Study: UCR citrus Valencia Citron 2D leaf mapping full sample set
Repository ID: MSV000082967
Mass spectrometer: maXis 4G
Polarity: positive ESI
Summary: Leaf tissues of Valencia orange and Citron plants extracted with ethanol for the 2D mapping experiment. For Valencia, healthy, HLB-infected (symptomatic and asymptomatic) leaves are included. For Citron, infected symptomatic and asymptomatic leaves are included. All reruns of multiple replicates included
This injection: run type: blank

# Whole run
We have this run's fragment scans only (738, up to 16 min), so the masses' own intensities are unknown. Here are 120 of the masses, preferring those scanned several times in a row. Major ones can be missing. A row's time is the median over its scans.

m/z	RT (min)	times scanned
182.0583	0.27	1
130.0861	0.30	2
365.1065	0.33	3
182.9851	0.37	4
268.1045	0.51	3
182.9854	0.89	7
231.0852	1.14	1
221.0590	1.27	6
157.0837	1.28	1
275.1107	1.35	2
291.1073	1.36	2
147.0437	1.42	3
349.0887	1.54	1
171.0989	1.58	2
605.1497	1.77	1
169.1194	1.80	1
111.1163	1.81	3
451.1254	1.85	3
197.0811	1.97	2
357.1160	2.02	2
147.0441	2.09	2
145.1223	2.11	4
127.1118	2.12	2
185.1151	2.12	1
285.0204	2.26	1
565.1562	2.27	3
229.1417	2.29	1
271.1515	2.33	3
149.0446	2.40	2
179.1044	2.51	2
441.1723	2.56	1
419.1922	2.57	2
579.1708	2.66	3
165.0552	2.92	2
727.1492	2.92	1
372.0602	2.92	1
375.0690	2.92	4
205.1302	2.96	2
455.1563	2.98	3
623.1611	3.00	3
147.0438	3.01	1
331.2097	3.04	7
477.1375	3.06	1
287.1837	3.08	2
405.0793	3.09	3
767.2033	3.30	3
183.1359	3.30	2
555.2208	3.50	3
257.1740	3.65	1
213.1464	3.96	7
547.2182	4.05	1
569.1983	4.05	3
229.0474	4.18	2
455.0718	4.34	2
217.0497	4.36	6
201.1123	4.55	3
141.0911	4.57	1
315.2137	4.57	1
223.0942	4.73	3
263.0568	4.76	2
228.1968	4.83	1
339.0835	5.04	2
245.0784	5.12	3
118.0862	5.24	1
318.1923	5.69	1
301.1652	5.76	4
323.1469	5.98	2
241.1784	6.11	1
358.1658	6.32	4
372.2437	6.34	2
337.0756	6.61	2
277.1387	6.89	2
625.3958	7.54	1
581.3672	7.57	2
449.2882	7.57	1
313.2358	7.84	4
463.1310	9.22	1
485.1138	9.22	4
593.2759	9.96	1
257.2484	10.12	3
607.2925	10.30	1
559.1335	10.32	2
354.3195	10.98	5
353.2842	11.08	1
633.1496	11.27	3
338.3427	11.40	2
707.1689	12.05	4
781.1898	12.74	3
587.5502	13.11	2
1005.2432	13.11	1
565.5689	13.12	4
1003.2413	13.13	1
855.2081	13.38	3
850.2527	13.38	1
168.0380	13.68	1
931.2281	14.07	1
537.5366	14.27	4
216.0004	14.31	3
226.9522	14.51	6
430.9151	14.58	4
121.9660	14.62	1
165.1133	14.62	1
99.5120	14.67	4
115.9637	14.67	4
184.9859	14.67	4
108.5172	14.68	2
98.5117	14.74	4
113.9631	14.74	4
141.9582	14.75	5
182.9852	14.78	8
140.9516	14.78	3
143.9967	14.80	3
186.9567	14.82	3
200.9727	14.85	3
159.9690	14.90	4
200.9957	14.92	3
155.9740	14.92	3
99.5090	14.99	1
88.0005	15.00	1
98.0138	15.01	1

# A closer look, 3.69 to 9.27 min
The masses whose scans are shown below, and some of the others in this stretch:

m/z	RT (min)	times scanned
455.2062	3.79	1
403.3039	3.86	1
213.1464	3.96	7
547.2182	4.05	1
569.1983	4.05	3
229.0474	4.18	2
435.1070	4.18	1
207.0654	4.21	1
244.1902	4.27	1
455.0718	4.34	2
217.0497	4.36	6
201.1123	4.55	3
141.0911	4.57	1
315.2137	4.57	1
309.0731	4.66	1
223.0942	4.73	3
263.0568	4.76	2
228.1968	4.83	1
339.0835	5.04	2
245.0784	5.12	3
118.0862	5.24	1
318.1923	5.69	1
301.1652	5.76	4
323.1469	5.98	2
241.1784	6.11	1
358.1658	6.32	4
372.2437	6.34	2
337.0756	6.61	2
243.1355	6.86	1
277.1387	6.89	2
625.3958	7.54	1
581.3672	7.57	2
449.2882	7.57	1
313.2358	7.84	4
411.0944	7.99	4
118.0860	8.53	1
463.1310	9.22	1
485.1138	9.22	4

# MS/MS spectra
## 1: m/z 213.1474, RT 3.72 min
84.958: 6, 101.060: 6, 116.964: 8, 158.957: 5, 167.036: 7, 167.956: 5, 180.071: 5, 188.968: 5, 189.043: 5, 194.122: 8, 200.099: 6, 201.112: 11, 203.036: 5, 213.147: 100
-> Tentative composition C12H21O3+. A better scan would help confirm this.

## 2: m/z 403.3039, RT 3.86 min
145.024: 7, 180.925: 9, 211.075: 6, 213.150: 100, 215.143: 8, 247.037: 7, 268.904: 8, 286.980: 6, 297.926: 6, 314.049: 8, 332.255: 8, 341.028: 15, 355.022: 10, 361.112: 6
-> Tentative composition C20H44NaO6+. This ion alone may not settle the call.

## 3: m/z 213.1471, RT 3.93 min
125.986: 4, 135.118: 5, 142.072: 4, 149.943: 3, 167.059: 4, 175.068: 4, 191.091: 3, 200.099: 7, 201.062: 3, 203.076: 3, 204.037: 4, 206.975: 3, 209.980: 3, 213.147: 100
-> Tentative composition C12H21O3+. A better scan would help confirm this.

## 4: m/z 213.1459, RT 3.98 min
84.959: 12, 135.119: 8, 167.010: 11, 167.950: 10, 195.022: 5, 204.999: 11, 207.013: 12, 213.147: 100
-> Tentative composition C10H22NaO3+. This ion alone may not settle the call.

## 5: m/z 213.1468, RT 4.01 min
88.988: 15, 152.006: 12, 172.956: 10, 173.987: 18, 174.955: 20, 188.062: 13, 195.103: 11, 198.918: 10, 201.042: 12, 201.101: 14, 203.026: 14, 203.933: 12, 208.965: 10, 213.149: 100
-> Tentative composition C12H21O3+. A better scan would help confirm this.

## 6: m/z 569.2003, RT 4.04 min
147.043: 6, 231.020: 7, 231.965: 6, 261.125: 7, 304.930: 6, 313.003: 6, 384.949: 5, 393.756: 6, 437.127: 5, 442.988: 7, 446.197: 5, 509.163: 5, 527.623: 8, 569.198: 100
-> Tentative composition C28H34NaO11+. This ion alone may not settle the call.

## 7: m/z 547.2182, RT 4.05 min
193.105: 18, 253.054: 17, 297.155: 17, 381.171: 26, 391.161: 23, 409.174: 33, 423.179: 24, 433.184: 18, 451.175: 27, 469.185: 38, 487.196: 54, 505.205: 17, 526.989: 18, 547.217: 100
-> Tentative composition C28H35O11+.
Annotated peaks:
  547.217 precursor
  505.205 C26H33O10+
  487.196 C26H31O9+
  469.185 C26H29O8+
  451.175 C26H27O7+
  433.184 C23H29O8+
  423.179 C25H27O6+
  391.161 C17H27O10+
  381.171 C23H25O5+
  297.155 C12H25O8+
  253.054 C8H13O9+
  193.105 C8H17O5+

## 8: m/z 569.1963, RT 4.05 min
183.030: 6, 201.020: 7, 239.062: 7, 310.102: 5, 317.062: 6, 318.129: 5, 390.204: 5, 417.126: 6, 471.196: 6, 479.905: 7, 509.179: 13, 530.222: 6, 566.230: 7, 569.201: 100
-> Tentative composition C28H34NaO11+. This ion alone may not settle the call.

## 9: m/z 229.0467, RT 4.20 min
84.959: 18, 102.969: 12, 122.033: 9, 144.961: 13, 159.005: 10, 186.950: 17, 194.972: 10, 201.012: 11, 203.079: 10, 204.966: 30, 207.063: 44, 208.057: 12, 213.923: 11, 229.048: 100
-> Ion formula C11H10NaO4+; adduct and structure open. This ion alone may not settle the call. Much of the strong signal is not assigned to this ion.

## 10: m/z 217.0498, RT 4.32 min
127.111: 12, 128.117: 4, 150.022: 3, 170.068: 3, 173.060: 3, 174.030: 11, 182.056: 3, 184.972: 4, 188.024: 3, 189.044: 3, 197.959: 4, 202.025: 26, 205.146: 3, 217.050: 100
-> [M+H]+ of C12H8O4; a weak lead is Bergapten, COc1c2ccoc2cc2oc(=O)ccc12 or something close to it.

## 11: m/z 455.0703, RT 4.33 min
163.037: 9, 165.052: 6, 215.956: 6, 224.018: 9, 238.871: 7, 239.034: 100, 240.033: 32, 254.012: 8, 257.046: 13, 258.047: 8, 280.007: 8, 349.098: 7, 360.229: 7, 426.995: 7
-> Comes out with scan 10, and together they fit one molecule, C12H8O4, as [M+H]+ there and [2M+Na]+ here. The ion is then C24H16NaO8+.
Annotated peaks:
  257.046 C14H9O5+

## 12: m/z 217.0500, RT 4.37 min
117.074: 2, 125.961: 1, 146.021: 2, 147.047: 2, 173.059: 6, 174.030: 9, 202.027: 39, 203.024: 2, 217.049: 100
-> [M+H]+ of C12H8O4; a weak lead is Isobergaptene, COc1cc2occc2c2oc(=O)ccc12 or something close to it. Class: Coumarins and derivatives.
Annotated peaks:
  217.049 precursor
  173.059 C11H9O2+

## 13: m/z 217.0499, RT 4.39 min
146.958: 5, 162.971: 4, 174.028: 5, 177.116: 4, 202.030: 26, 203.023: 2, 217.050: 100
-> Ion formula C12H9O4+; adduct and structure open. A better scan would help confirm this.

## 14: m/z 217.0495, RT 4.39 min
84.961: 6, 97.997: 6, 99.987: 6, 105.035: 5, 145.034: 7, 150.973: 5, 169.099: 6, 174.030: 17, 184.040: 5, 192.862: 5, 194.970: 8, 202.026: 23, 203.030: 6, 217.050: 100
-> Ion formula C12H9O4+; adduct and structure open.

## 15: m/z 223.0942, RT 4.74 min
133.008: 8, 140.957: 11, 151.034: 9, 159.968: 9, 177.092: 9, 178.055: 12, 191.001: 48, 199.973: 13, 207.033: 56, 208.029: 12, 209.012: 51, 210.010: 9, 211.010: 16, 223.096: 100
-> Tentative composition C12H15O4+. A better scan would help confirm this.

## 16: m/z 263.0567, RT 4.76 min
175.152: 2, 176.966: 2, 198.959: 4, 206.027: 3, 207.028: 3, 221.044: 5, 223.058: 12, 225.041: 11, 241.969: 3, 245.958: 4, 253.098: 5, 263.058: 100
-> Reads as siloxane background ion. A better scan would help confirm this.

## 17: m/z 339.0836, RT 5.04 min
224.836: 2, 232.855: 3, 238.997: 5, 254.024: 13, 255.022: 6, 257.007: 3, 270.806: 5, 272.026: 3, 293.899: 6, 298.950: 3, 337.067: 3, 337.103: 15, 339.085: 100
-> Ion formula C17H16NaO6+; adduct and structure open. A better scan would help confirm this.

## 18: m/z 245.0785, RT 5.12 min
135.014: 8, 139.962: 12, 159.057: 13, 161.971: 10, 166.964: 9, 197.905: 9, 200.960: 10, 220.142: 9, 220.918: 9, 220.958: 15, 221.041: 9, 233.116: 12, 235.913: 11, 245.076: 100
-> Tentative composition C12H14NaO4+. A better scan would help confirm this.

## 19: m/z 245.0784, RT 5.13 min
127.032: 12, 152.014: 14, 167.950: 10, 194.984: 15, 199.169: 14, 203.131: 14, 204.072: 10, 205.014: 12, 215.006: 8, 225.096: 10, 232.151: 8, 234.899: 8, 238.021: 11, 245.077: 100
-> Tentative composition C12H14NaO4+. A better scan would help confirm this. Much of the strong signal is not assigned to this ion.

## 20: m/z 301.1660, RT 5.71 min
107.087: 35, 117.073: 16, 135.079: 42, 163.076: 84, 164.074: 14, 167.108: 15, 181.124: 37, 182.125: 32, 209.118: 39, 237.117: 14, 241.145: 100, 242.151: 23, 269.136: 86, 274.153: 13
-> Ion C15H25O6+, likely [M+H]+ of C15H24O6; structure open. A better scan would help confirm this.
Annotated peaks:
  269.136 C14H21O5+
  241.145 C13H21O4+
  209.118 C12H17O3+
  163.076 C10H11O2+
  135.079 C9H11O+

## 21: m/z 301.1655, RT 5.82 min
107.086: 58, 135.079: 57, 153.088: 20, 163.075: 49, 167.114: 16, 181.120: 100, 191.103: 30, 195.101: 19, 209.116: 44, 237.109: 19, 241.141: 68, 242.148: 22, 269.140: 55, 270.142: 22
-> Tentative composition C15H25O6+. This ion alone may not settle the call.

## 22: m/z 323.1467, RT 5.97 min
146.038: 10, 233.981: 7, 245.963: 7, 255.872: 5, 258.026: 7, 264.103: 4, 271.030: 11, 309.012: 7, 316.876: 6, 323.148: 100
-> Tentative composition C15H24NaO6+. This ion alone may not settle the call.

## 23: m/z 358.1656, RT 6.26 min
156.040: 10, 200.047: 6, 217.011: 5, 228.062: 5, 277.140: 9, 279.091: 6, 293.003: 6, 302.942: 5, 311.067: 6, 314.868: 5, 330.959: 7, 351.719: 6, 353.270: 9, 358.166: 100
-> Tentative composition C20H24NO5+.

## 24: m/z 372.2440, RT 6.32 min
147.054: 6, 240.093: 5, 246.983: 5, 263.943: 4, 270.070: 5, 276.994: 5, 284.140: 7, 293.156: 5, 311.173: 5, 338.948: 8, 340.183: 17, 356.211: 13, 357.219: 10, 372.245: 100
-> Ion formula C25H30N3+; adduct and structure open.

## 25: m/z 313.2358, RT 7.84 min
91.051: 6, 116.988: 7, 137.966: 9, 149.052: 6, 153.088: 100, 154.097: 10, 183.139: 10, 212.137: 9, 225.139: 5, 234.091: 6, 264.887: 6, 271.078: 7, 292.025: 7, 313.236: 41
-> Tentative composition C18H33O4+. A better scan would help confirm this. Much of the strong signal is not assigned to this ion.

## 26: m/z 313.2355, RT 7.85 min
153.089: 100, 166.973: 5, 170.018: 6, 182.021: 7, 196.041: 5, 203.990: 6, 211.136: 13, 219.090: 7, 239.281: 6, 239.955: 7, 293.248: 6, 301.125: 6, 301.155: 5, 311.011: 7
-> Tentative composition C18H33O4+. A better scan would help confirm this.
Annotated peaks:
  153.089 C9H13O2+

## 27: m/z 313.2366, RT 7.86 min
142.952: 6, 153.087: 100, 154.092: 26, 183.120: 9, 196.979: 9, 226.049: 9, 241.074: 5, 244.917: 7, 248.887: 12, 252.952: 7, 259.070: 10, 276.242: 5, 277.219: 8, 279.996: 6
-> Tentative composition C18H33O4+. A better scan would help confirm this. Much of the strong signal is not assigned to this ion.

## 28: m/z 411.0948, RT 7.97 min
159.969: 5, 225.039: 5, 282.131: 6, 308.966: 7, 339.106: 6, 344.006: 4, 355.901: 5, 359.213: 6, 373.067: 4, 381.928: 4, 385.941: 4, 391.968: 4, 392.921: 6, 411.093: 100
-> Tentative composition C22H16N2NaO5+. A better scan would help confirm this.

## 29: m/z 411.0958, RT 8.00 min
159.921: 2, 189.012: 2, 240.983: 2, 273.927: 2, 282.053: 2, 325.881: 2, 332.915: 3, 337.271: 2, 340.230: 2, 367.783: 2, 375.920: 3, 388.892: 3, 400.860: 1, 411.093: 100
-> Tentative composition C22H16N2NaO5+. A better scan would help confirm this.

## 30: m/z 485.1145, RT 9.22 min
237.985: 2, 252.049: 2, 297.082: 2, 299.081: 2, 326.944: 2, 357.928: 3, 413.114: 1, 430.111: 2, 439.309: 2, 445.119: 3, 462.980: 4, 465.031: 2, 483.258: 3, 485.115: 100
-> Tentative composition C23H21F3N2NaO3S+. This ion alone may not settle the call.

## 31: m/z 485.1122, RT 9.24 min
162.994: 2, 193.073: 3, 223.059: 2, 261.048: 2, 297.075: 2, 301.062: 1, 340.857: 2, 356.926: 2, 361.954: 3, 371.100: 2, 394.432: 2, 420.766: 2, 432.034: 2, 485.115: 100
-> Tentative composition C23H21F3N2NaO3S+. This ion alone may not settle the call.

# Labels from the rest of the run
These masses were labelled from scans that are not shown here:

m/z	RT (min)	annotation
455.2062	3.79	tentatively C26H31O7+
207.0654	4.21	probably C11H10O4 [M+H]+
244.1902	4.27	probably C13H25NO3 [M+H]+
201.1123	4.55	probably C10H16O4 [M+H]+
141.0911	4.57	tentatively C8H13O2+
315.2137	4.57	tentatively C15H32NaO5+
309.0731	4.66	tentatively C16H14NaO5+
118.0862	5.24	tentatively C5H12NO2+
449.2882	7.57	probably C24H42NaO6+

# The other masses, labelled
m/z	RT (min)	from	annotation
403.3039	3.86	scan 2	tentatively C20H44NaO6+
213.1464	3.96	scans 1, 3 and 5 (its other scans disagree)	tentatively C12H21O3+
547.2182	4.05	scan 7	tentatively C28H35O11+
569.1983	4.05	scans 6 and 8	tentatively C28H34NaO11+
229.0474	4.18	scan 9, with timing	probably [M+Na]+ of the molecule that gives 207.0654 (C11H10O4)
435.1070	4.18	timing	probably [2M+Na]+ of the molecule that gives 207.0654 (C11H10O4)
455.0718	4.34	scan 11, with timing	probably [2M+Na]+ of the molecule that gives 217.0497 (tentatively Bergapten or an isomer)
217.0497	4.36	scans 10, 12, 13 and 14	tentatively Bergapten or an isomer, C12H8O4 [M+H]+
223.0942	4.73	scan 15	tentatively C12H15O4+
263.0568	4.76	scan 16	probably a siloxane background ion
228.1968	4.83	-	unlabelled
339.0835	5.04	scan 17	probably C17H16NaO6+
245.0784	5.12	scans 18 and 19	tentatively C12H14NaO4+
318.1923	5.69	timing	probably [M+NH4]+ of the molecule that gives 301.1652 (C15H24O6)
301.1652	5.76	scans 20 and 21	probably C15H24O6 [M+H]+
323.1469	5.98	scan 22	tentatively C15H24NaO6+
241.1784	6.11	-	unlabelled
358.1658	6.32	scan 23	tentatively C20H24NO5+
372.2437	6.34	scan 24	probably C25H30N3+
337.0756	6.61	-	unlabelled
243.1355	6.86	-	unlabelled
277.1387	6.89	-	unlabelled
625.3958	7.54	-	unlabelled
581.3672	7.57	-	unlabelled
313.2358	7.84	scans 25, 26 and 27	tentatively C18H33O4+ (the spectrum may be mixed)
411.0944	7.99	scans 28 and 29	tentatively C22H16N2NaO5+
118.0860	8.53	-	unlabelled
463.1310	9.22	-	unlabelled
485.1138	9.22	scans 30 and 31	tentatively C23H21F3N2NaO3S+

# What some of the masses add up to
- At 4.21 min, 3 masses probably come from one molecule, C11H10O4: 207.0654 [M+H]+, 229.0474 [M+Na]+ and 435.1070 [2M+Na]+.
- At 4.36 min, 2 masses probably come from one molecule, tentatively Bergapten or an isomer (C12H8O4): 217.0497 [M+H]+ and 455.0718 [2M+Na]+.
- At 5.76 min, 2 masses probably come from one molecule, C15H24O6: 301.1652 [M+H]+ and 318.1923 [M+NH4]+.